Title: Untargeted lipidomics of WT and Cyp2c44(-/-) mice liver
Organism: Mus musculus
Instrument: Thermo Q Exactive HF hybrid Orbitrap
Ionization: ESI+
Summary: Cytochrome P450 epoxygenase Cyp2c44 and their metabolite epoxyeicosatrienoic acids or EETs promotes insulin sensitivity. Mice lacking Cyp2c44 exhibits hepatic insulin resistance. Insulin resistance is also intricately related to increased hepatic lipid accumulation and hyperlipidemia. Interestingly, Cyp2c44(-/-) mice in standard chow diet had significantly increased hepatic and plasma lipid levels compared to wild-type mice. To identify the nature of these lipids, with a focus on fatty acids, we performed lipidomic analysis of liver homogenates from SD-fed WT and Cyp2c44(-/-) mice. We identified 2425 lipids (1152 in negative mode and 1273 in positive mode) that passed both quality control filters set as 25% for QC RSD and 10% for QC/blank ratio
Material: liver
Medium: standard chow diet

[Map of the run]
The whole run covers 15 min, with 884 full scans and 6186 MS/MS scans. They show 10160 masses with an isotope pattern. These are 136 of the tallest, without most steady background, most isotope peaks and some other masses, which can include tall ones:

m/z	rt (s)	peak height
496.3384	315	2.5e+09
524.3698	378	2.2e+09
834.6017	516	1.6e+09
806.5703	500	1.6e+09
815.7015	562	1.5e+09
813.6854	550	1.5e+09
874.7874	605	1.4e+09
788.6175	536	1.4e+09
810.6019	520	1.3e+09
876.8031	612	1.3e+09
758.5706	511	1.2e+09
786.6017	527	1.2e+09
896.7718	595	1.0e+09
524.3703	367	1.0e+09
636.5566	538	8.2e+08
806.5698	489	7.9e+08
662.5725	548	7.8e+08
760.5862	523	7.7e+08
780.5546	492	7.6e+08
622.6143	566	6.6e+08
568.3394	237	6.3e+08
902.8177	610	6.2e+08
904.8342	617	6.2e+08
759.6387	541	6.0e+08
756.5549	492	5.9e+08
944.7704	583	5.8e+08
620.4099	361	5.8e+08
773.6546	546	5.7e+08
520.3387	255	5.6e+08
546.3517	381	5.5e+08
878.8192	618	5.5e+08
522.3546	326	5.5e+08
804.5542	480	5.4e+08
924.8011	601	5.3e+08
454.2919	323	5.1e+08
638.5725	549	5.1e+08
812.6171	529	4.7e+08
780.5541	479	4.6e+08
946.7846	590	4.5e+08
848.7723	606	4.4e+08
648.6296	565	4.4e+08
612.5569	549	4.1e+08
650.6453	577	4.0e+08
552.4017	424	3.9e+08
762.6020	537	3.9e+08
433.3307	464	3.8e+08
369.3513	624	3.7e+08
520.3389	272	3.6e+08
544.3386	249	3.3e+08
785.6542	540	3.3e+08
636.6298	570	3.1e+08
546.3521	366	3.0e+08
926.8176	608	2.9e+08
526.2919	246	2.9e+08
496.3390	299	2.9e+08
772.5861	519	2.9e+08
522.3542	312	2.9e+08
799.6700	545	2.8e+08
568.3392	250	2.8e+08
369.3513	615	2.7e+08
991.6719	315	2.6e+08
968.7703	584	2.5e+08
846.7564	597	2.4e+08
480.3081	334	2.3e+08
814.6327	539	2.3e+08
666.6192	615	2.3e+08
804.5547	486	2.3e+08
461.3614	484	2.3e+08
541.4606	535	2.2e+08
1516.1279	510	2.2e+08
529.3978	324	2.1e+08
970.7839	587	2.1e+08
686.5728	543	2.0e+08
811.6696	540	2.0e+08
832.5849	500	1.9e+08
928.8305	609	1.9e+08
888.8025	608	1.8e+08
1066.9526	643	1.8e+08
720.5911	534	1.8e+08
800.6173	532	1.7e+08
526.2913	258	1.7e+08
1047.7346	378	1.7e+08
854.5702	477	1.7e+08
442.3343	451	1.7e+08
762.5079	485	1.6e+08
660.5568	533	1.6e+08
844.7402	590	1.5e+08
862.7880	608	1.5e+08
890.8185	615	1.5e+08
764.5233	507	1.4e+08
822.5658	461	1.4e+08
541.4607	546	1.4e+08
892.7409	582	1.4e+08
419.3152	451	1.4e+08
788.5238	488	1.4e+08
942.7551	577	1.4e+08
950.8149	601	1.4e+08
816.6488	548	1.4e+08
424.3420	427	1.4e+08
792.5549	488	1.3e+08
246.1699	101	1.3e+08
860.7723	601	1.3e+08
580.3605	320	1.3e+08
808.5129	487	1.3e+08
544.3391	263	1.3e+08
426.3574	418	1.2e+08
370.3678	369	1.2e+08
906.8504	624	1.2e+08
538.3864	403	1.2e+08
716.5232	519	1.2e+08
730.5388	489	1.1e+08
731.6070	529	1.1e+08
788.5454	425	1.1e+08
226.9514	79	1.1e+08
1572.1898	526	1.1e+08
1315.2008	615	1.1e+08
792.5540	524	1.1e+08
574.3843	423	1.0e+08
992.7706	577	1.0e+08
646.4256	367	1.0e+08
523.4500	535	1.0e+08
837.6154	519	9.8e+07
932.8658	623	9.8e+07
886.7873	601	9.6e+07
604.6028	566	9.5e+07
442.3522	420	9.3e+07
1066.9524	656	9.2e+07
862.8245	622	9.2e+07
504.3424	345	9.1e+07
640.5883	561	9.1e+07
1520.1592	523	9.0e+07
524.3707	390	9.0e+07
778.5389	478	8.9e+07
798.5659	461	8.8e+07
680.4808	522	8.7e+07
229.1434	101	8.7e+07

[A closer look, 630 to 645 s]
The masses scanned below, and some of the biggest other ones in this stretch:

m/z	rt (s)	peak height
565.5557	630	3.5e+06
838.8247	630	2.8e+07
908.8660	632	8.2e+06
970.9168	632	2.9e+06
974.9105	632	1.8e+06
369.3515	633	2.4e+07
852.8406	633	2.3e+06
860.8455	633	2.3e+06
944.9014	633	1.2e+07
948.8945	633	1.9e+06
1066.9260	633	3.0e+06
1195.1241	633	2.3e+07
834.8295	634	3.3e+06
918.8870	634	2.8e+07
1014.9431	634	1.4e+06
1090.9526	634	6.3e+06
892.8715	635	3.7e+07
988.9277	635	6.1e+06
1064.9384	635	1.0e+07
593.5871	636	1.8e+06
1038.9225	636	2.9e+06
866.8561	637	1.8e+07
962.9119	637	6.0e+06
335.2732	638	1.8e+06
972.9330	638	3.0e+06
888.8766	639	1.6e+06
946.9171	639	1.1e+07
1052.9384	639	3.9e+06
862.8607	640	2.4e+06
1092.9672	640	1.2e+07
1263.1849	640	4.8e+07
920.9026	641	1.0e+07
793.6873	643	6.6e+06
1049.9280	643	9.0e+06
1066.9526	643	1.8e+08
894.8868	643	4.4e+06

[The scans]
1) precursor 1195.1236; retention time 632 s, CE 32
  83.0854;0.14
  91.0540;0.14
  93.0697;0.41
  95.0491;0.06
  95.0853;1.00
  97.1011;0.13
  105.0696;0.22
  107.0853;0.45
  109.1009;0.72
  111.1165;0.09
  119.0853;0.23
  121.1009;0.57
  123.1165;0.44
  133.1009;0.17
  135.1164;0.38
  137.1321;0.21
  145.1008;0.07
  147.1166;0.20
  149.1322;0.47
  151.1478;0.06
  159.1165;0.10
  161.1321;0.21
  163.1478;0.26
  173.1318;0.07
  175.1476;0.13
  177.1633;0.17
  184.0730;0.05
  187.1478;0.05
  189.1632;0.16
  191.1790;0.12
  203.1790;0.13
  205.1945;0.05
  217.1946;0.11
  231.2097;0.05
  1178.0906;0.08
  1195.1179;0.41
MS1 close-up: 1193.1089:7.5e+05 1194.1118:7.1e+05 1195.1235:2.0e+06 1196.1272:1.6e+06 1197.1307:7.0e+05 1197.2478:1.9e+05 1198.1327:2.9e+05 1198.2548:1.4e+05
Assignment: Fragments with one fitting formula: 173.1318 C13H17+, 163.1478 C12H19+, 161.1321 C12H17+, 159.1165 C12H15+, 151.1478 C11H19+, 149.1322 C11H17+, 147.1166 C11H15+, 145.1008 C11H13+, 137.1321 C10H17+, 135.1164 C10H15+, 133.1009 C10H13+, 119.0853 C9H11+, 111.1165 C8H15+, 109.1009 C8H13+, 107.0853 C8H11+, 105.0696 C8H9+, 97.1011 C7H13+, 95.0853 C7H11+, 93.0697 C7H9+, 91.0540 C7H7+, 83.0854 C6H11+. No formula scored well. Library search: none.

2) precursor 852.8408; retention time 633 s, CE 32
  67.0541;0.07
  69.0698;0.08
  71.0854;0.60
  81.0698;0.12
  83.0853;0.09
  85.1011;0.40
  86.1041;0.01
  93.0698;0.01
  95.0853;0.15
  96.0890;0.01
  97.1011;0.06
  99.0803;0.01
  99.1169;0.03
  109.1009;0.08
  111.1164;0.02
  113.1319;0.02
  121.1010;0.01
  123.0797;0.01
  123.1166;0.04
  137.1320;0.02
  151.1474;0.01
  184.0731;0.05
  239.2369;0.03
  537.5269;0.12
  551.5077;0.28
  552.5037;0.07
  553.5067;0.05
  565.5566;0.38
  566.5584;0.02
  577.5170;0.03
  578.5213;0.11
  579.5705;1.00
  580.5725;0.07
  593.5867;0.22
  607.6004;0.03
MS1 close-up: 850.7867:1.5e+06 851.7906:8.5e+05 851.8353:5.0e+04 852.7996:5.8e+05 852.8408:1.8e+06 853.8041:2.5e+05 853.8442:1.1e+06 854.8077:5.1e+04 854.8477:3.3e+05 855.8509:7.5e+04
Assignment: Level 4: C54H106O5 | [M+NH4]+.
Peak assignments: 593.5867 C39H77O3+ | 579.5705 C38H75O3+ | 565.5566 C37H73O3+ | 109.1009 C8H13+ | 97.1011 C7H13+ | 95.0853 C7H11+ | 85.1011 C6H13+ | 83.0853 C6H11+ | 81.0698 C6H9+ | 71.0854 C5H11+ | 69.0698 C5H9+ | 67.0541 C5H7+

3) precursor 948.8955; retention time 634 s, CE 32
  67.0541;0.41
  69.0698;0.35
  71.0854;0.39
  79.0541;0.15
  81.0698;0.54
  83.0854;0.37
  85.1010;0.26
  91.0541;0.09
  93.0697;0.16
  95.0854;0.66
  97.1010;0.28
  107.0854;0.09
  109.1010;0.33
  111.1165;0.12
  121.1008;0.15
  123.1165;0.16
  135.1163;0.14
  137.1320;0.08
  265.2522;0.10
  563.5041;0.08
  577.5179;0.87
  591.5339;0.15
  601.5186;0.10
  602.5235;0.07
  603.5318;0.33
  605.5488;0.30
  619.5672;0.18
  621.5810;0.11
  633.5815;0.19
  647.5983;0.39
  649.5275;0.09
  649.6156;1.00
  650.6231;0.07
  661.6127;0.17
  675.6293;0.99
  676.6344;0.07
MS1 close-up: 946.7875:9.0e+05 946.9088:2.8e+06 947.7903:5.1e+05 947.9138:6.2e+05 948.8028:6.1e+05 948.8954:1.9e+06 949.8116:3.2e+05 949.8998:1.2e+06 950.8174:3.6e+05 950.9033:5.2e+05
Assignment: triacylglycerol; TG 57:1; C60H114O6; [M+NH4]+.
Peak assignments: 675.6293 C44H83O4+ | 661.6127 C43H81O4+ | 649.6156 C42H81O4+ | 647.5983 C42H79O4+ | 633.5815 C41H77O4+ | 621.5810 C40H77O4+ | 619.5672 C40H75O4+ | 605.5488 C39H73O4+ | 591.5339 C38H71O4+ | 577.5179 C37H69O4+ | 563.5041 C36H67O4+ | 265.2522 C18H33O+ | 137.1320 C10H17+ | 135.1163 C10H15+ | 111.1165 C8H15+ | 109.1010 C8H13+ | 107.0854 C8H11+ | 97.1010 C7H13+ | 95.0854 C7H11+ | 93.0697 C7H9+ | 91.0541 C7H7+ | 85.1010 C6H13+ | 83.0854 C6H11+ | 81.0698 C6H9+ | 79.0541 C6H7+ | 71.0854 C5H11+ | 69.0698 C5H9+ | 67.0541 C5H7+

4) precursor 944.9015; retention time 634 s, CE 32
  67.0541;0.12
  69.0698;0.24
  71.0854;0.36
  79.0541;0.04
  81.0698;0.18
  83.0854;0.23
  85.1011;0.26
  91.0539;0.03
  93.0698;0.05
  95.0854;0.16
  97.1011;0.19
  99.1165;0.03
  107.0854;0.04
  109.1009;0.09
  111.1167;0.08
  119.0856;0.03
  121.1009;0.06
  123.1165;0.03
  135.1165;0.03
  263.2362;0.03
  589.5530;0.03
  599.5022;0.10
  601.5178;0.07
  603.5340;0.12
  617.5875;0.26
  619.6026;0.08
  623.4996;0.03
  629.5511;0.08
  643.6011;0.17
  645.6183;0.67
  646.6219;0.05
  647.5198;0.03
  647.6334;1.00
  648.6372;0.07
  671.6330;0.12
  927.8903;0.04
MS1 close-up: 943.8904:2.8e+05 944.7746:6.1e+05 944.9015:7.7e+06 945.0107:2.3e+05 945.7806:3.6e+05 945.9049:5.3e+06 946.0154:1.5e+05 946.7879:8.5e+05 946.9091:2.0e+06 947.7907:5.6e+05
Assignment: Best ion formula, uncertain: C61H118NO5+.
Peak assignments: 671.6330 C45H83O3+ | 647.6334 C43H83O3+ | 645.6183 C43H81O3+ | 643.6011 C43H79O3+ | 619.6026 C41H79O3+ | 617.5875 C41H77O3+ | 603.5340 C39H71O4+ | 111.1167 C8H15+ | 109.1009 C8H13+ | 97.1011 C7H13+ | 95.0854 C7H11+ | 93.0698 C7H9+ | 85.1011 C6H13+ | 83.0854 C6H11+ | 81.0698 C6H9+ | 71.0854 C5H11+ | 69.0698 C5H9+ | 67.0541 C5H7+

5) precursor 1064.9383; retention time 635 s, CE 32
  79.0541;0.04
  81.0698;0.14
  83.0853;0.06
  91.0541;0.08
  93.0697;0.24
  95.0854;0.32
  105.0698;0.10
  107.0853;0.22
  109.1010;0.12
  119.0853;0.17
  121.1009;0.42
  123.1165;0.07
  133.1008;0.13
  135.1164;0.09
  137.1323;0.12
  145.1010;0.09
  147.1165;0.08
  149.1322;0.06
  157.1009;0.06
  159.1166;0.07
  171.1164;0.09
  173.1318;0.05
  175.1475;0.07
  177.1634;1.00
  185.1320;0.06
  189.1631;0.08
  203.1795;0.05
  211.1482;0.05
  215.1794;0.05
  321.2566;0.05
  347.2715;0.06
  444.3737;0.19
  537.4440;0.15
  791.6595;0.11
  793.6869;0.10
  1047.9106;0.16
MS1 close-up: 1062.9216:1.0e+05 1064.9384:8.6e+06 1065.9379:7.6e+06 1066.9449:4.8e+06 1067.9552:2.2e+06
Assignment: Mass differences fit NH3 to 1047.9106. Fragments with one fitting formula: 171.1164 C13H15+, 159.1166 C12H15+, 157.1009 C12H13+, 149.1322 C11H17+, 147.1165 C11H15+, 145.1010 C11H13+, 137.1323 C10H17+, 135.1164 C10H15+, 133.1008 C10H13+, 119.0853 C9H11+, 109.1010 C8H13+, 107.0853 C8H11+, 105.0698 C8H9+, 95.0854 C7H11+, 93.0697 C7H9+, 91.0541 C7H7+, 83.0853 C6H11+, 81.0698 C6H9+. No formula scored well. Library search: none.

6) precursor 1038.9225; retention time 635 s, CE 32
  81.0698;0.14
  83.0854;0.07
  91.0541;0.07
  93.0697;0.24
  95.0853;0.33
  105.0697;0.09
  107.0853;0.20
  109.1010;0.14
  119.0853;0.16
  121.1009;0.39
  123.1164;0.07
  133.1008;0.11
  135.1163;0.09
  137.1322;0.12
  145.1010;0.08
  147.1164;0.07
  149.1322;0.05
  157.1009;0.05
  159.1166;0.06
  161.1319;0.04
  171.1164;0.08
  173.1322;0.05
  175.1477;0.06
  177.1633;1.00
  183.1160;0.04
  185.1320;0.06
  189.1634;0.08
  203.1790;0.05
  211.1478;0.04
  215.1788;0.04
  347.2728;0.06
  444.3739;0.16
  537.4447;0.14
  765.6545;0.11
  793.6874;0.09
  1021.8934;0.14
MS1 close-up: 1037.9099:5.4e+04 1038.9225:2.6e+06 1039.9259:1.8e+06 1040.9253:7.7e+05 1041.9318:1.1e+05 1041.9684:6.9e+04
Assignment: Mass differences fit NH3 to 1021.8934. Fragments with one fitting formula: 171.1164 C13H15+, 159.1166 C12H15+, 157.1009 C12H13+, 149.1322 C11H17+, 147.1164 C11H15+, 145.1010 C11H13+, 137.1322 C10H17+, 135.1163 C10H15+, 133.1008 C10H13+, 119.0853 C9H11+, 109.1010 C8H13+, 107.0853 C8H11+, 105.0697 C8H9+, 95.0853 C7H11+, 93.0697 C7H9+, 91.0541 C7H7+, 83.0854 C6H11+, 81.0698 C6H9+. No formula scored well. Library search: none.

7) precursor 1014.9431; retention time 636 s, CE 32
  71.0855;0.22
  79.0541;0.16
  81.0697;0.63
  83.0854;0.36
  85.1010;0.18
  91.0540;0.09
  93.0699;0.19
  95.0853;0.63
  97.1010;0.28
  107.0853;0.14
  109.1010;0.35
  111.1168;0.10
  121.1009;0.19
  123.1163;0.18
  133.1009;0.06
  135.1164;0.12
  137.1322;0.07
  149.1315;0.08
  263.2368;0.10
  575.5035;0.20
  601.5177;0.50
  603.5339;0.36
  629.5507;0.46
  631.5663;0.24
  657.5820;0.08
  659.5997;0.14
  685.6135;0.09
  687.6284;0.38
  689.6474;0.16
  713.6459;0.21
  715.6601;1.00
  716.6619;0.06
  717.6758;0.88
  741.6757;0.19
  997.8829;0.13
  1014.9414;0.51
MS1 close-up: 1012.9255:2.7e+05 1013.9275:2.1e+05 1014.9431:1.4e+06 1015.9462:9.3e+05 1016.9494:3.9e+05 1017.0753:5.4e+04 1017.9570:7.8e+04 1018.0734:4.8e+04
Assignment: [M+NH4]+ of TG 62:3, C65H120O6 (rule-based lipid annotation).
Peak assignments: 1014.9414 precursor | 741.6757 C49H89O4+ | 717.6758 C47H89O4+ | 715.6601 C47H87O4+ | 713.6459 C47H85O4+ | 689.6474 C45H85O4+ | 687.6284 C45H83O4+ | 685.6135 C45H81O4+ | 659.5997 C43H79O4+ | 657.5820 C43H77O4+ | 631.5663 C41H75O4+ | 629.5507 C41H73O4+ | 603.5339 C39H71O4+ | 601.5177 C39H69O4+ | 575.5035 C37H67O4+ | 263.2368 C18H31O+ | 149.1315 C11H17+ | 137.1322 C10H17+ | 135.1164 C10H15+ | 133.1009 C10H13+ | 111.1168 C8H15+ | 109.1010 C8H13+ | 107.0853 C8H11+ | 97.1010 C7H13+ | 95.0853 C7H11+ | 93.0699 C7H9+ | 91.0540 C7H7+ | 85.1010 C6H13+ | 83.0854 C6H11+ | 81.0697 C6H9+ | 79.0541 C6H7+ | 71.0855 C5H11+

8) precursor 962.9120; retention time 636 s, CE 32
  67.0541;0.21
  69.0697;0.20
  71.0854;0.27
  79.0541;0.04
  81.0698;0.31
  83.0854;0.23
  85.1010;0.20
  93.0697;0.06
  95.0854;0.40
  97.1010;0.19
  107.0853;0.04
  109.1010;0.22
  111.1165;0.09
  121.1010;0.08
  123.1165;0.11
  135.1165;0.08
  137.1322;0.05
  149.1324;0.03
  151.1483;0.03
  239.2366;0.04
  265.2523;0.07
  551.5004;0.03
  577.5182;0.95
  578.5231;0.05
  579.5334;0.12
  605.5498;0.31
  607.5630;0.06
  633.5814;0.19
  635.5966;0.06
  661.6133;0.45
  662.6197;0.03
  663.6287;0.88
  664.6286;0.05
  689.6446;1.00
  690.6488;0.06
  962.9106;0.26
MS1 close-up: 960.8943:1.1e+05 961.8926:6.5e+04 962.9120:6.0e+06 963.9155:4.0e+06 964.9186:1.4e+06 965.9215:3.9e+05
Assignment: Level 3: TG 58:1 | C61H116O6 | [M+NH4]+.
Peak assignments: 962.9106 precursor | 689.6446 C45H85O4+ | 663.6287 C43H83O4+ | 661.6133 C43H81O4+ | 635.5966 C41H79O4+ | 633.5814 C41H77O4+ | 607.5630 C39H75O4+ | 605.5498 C39H73O4+ | 579.5334 C37H71O4+ | 577.5182 C37H69O4+ | 265.2523 C18H33O+ | 239.2366 C16H31O+ | 137.1322 C10H17+ | 135.1165 C10H15+ | 111.1165 C8H15+ | 109.1010 C8H13+ | 97.1010 C7H13+ | 95.0854 C7H11+ | 93.0697 C7H9+ | 85.1010 C6H13+ | 83.0854 C6H11+ | 81.0698 C6H9+ | 79.0541 C6H7+ | 71.0854 C5H11+ | 69.0697 C5H9+ | 67.0541 C5H7+

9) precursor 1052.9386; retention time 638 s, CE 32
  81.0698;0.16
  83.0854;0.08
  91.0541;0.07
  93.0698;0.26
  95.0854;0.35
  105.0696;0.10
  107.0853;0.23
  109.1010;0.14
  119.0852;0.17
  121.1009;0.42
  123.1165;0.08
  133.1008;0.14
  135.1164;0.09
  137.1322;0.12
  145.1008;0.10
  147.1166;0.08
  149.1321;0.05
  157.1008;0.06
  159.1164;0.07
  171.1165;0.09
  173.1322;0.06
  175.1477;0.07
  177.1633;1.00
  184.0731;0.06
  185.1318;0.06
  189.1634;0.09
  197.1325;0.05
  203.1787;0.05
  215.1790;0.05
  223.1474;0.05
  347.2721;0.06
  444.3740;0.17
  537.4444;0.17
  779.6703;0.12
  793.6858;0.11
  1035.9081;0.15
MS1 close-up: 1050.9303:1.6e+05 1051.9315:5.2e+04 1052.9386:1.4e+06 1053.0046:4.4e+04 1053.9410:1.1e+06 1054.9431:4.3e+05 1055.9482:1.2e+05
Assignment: Mass differences fit NH3 to 1035.9081. Fragments with one fitting formula: 173.1322 C13H17+, 171.1165 C13H15+, 159.1164 C12H15+, 157.1008 C12H13+, 149.1321 C11H17+, 147.1166 C11H15+, 145.1008 C11H13+, 137.1322 C10H17+, 135.1164 C10H15+, 133.1008 C10H13+, 119.0852 C9H11+, 109.1010 C8H13+, 107.0853 C8H11+, 105.0696 C8H9+, 95.0854 C7H11+, 93.0698 C7H9+, 91.0541 C7H7+, 83.0854 C6H11+, 81.0698 C6H9+. No formula scored well. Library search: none.

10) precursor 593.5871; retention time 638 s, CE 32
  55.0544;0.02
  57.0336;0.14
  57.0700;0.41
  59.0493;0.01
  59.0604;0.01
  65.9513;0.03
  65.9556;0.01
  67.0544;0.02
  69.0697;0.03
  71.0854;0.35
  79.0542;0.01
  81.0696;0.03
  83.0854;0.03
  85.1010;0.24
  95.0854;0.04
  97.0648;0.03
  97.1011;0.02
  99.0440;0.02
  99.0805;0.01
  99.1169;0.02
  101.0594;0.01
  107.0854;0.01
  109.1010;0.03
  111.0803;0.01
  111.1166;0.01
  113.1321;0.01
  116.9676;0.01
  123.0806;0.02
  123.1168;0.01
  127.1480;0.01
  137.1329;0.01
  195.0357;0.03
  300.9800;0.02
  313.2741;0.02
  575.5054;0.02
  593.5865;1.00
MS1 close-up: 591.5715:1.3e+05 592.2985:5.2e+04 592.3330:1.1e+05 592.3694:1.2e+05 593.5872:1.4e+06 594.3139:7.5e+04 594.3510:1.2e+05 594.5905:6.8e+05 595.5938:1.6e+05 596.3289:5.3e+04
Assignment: Formula candidates: C39H77O3+, score 0.68. Top candidate: [M+H]+ of C39H76O3. Under C39H77O3+: peaks explained: 313.2741 C19H37O3+, 109.1010 C8H13+, 99.1169 C7H15+, 99.0440 C5H7O2+, 97.1011 C7H13+, 97.0648 C6H9O+, 95.0854 C7H11+, 85.1010 C6H13+, 83.0854 C6H11+, 81.0696 C6H9+, 71.0854 C5H11+, 69.0697 C5H9+, 57.0700 C4H9+, 57.0336 C3H5O+, 55.0544 C4H7+. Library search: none.

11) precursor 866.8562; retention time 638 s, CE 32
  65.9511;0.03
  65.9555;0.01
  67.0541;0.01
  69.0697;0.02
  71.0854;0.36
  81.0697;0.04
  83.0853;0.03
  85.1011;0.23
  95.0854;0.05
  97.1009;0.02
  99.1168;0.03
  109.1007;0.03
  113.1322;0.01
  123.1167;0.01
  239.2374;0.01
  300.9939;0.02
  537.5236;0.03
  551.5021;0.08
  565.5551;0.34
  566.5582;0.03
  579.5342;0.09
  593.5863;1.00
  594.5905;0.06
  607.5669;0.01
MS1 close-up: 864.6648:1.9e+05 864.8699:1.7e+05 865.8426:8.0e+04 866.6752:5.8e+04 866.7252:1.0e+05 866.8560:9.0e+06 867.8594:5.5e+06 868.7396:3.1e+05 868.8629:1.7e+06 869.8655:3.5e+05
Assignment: Best ion formula, uncertain: C55H112NO5+.
Peak assignments: 593.5863 C39H77O3+ | 565.5551 C37H73O3+ | 95.0854 C7H11+ | 85.1011 C6H13+ | 71.0854 C5H11+

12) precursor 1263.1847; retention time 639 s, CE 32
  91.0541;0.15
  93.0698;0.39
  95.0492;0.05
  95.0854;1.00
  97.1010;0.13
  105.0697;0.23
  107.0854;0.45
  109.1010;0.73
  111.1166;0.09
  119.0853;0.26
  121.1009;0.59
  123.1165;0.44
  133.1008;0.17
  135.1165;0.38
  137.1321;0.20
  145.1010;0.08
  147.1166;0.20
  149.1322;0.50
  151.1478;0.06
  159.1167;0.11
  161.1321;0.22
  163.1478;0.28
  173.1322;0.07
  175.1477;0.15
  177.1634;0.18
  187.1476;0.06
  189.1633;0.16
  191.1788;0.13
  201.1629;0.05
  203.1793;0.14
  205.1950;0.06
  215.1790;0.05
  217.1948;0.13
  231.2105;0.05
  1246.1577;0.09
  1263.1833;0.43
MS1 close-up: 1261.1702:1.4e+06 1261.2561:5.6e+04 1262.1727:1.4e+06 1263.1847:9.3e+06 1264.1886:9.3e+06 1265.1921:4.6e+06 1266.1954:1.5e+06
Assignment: Fragments with one fitting formula: 173.1322 C13H17+, 163.1478 C12H19+, 161.1321 C12H17+, 159.1167 C12H15+, 151.1478 C11H19+, 149.1322 C11H17+, 147.1166 C11H15+, 145.1010 C11H13+, 137.1321 C10H17+, 135.1165 C10H15+, 133.1008 C10H13+, 119.0853 C9H11+, 111.1166 C8H15+, 109.1010 C8H13+, 107.0854 C8H11+, 105.0697 C8H9+, 97.1010 C7H13+, 95.0854 C7H11+, 93.0698 C7H9+, 91.0541 C7H7+. No formula scored well. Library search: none.

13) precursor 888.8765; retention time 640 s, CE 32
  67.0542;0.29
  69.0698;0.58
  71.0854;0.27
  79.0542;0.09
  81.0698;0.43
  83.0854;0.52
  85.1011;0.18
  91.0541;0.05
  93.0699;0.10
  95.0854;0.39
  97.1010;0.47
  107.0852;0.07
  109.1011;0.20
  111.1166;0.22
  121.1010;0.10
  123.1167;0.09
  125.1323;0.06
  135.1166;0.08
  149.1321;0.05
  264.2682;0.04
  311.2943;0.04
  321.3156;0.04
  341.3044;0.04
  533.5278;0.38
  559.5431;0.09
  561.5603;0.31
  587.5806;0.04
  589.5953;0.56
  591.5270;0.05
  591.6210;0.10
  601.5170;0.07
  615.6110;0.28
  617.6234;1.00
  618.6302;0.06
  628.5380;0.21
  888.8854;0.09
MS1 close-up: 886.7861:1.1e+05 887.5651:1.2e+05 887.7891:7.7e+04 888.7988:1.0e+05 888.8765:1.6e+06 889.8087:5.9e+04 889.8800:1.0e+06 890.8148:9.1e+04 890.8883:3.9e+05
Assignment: Fragments with one fitting formula: 135.1166 C10H15+, 125.1323 C9H17+, 111.1166 C8H15+, 109.1011 C8H13+, 107.0852 C8H11+, 97.1010 C7H13+, 95.0854 C7H11+, 93.0699 C7H9+, 85.1011 C6H13+, 83.0854 C6H11+, 81.0698 C6H9+, 79.0542 C6H7+, 71.0854 C5H11+, 69.0698 C5H9+, 67.0542 C5H7+. No formula scored well. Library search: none.

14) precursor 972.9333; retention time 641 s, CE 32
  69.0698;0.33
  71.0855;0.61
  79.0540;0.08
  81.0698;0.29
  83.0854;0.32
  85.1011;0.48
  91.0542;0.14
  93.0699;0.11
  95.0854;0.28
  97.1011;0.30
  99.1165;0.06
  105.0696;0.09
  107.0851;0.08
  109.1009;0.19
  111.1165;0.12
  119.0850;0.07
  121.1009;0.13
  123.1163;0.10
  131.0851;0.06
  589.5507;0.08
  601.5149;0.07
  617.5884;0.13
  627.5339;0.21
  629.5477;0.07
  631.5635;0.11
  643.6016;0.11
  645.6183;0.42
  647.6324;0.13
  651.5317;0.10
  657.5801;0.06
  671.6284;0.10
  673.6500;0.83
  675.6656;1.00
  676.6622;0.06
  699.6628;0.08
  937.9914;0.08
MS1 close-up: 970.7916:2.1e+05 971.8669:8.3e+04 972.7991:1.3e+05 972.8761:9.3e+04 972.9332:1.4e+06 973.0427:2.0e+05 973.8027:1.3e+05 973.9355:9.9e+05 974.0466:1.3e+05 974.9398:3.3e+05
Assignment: Best ion formula, uncertain: C63H122NO5+. This ion alone may not settle the call.
Peak assignments: 699.6628 C47H87O3+ | 676.6622 C44H86NO3+ | 675.6656 C45H87O3+ | 673.6500 C45H85O3+ | 671.6284 C45H83O3+ | 647.6324 C43H83O3+ | 645.6183 C43H81O3+ | 643.6016 C43H79O3+ | 631.5635 C41H75O4+ | 617.5884 C41H77O3+ | 589.5507 C39H73O3+ | 131.0851 C10H11+ | 119.0850 C9H11+ | 111.1165 C8H15+ | 109.1009 C8H13+ | 107.0851 C8H11+ | 105.0696 C8H9+ | 99.1165 C7H15+ | 97.1011 C7H13+ | 95.0854 C7H11+ | 93.0699 C7H9+ | 91.0542 C7H7+ | 85.1011 C6H13+ | 83.0854 C6H11+ | 81.0698 C6H9+ | 79.0540 C6H7+ | 71.0855 C5H11+ | 69.0698 C5H9+

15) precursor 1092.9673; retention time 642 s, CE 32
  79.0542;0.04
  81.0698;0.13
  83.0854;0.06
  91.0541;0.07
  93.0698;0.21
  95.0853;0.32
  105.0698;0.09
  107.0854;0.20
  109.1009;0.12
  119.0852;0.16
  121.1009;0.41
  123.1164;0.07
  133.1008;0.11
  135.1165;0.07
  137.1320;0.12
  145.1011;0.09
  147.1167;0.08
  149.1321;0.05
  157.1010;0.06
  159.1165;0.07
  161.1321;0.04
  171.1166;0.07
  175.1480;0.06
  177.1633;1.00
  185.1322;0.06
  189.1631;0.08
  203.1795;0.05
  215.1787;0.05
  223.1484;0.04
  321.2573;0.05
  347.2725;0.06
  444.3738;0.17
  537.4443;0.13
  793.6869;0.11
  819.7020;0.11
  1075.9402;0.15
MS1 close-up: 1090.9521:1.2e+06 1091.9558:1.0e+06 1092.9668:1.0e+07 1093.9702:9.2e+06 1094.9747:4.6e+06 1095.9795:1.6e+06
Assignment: Mass differences fit NH3 to 1075.9402. Fragments with one fitting formula: 171.1166 C13H15+, 159.1165 C12H15+, 157.1010 C12H13+, 147.1167 C11H15+, 145.1011 C11H13+, 137.1320 C10H17+, 135.1165 C10H15+, 133.1008 C10H13+, 119.0852 C9H11+, 109.1009 C8H13+, 107.0854 C8H11+, 105.0698 C8H9+, 95.0853 C7H11+, 93.0698 C7H9+, 91.0541 C7H7+, 83.0854 C6H11+, 81.0698 C6H9+. No formula scored well. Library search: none.

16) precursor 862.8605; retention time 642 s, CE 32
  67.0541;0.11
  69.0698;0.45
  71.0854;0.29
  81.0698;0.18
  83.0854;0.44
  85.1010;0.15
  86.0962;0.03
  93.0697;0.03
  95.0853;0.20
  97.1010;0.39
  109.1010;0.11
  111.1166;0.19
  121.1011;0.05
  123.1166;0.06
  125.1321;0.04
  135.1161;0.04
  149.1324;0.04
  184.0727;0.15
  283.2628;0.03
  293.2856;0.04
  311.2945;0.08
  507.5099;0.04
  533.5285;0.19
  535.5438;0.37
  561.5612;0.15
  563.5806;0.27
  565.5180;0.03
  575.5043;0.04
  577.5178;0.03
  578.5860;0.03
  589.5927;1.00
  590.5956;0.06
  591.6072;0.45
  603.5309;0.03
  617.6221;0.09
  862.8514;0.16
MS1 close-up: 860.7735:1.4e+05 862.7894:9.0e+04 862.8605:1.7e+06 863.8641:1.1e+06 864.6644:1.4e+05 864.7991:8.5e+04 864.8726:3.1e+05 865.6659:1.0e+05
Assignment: Fragments with one fitting formula: 111.1166 C8H15+, 109.1010 C8H13+, 97.1010 C7H13+, 95.0853 C7H11+, 85.1010 C6H13+, 83.0854 C6H11+, 81.0698 C6H9+, 71.0854 C5H11+, 69.0698 C5H9+, 67.0541 C5H7+. No formula scored well. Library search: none. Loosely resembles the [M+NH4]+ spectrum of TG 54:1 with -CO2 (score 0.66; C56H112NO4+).

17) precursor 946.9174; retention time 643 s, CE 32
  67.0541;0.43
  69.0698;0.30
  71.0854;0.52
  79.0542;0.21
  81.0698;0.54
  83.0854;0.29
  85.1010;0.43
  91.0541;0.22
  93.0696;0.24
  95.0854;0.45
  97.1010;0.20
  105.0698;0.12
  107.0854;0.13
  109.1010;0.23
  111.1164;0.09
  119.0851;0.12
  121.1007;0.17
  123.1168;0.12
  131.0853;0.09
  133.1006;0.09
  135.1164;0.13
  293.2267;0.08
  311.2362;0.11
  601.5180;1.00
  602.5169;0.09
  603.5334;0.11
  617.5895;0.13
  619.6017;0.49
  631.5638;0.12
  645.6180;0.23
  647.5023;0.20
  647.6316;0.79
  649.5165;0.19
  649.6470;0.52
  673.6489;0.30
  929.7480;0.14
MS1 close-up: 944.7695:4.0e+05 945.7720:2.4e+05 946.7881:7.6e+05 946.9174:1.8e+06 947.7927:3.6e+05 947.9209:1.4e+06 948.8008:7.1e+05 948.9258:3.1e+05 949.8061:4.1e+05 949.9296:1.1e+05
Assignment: Best ion formula, uncertain: C61H120NO5+.
Peak assignments: 673.6489 C45H85O3+ | 649.6470 C43H85O3+ | 647.6316 C43H83O3+ | 645.6180 C43H81O3+ | 619.6017 C41H79O3+ | 617.5895 C41H77O3+ | 311.2362 C22H31O+ | 293.2267 C22H29+ | 135.1164 C10H15+ | 133.1006 C10H13+ | 131.0853 C10H11+ | 119.0851 C9H11+ | 111.1164 C8H15+ | 109.1010 C8H13+ | 107.0854 C8H11+ | 105.0698 C8H9+ | 97.1010 C7H13+ | 95.0854 C7H11+ | 93.0696 C7H9+ | 91.0541 C7H7+ | 85.1010 C6H13+ | 83.0854 C6H11+ | 81.0698 C6H9+ | 79.0542 C6H7+ | 71.0854 C5H11+ | 69.0698 C5H9+ | 67.0541 C5H7+

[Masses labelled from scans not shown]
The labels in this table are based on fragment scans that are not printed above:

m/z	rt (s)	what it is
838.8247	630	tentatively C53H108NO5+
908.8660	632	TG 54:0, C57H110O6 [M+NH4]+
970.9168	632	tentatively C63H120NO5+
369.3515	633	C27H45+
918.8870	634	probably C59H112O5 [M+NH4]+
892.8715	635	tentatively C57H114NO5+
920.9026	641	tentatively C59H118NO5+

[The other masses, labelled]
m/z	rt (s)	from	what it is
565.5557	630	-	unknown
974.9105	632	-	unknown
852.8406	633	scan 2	probably C54H106O5 [M+NH4]+
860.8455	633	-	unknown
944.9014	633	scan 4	tentatively C61H118NO5+
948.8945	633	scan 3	TG 57:1, C60H114O6 [M+NH4]+
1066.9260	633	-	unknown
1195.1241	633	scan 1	unknown
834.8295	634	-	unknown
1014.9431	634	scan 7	TG 62:3, C65H120O6 [M+NH4]+
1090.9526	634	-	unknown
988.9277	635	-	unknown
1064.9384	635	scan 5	unknown
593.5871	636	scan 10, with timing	probably an in-source fragment of the molecule that gives 866.8561 (tentatively C55H112NO5+)
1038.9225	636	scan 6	unknown
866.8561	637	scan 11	tentatively C55H112NO5+
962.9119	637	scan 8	TG 58:1, C61H116O6 [M+NH4]+
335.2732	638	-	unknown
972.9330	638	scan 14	tentatively C63H122NO5+
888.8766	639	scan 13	unknown
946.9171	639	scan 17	tentatively C61H120NO5+
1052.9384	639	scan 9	unknown
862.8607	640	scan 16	unknown
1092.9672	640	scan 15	unknown
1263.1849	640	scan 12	unknown
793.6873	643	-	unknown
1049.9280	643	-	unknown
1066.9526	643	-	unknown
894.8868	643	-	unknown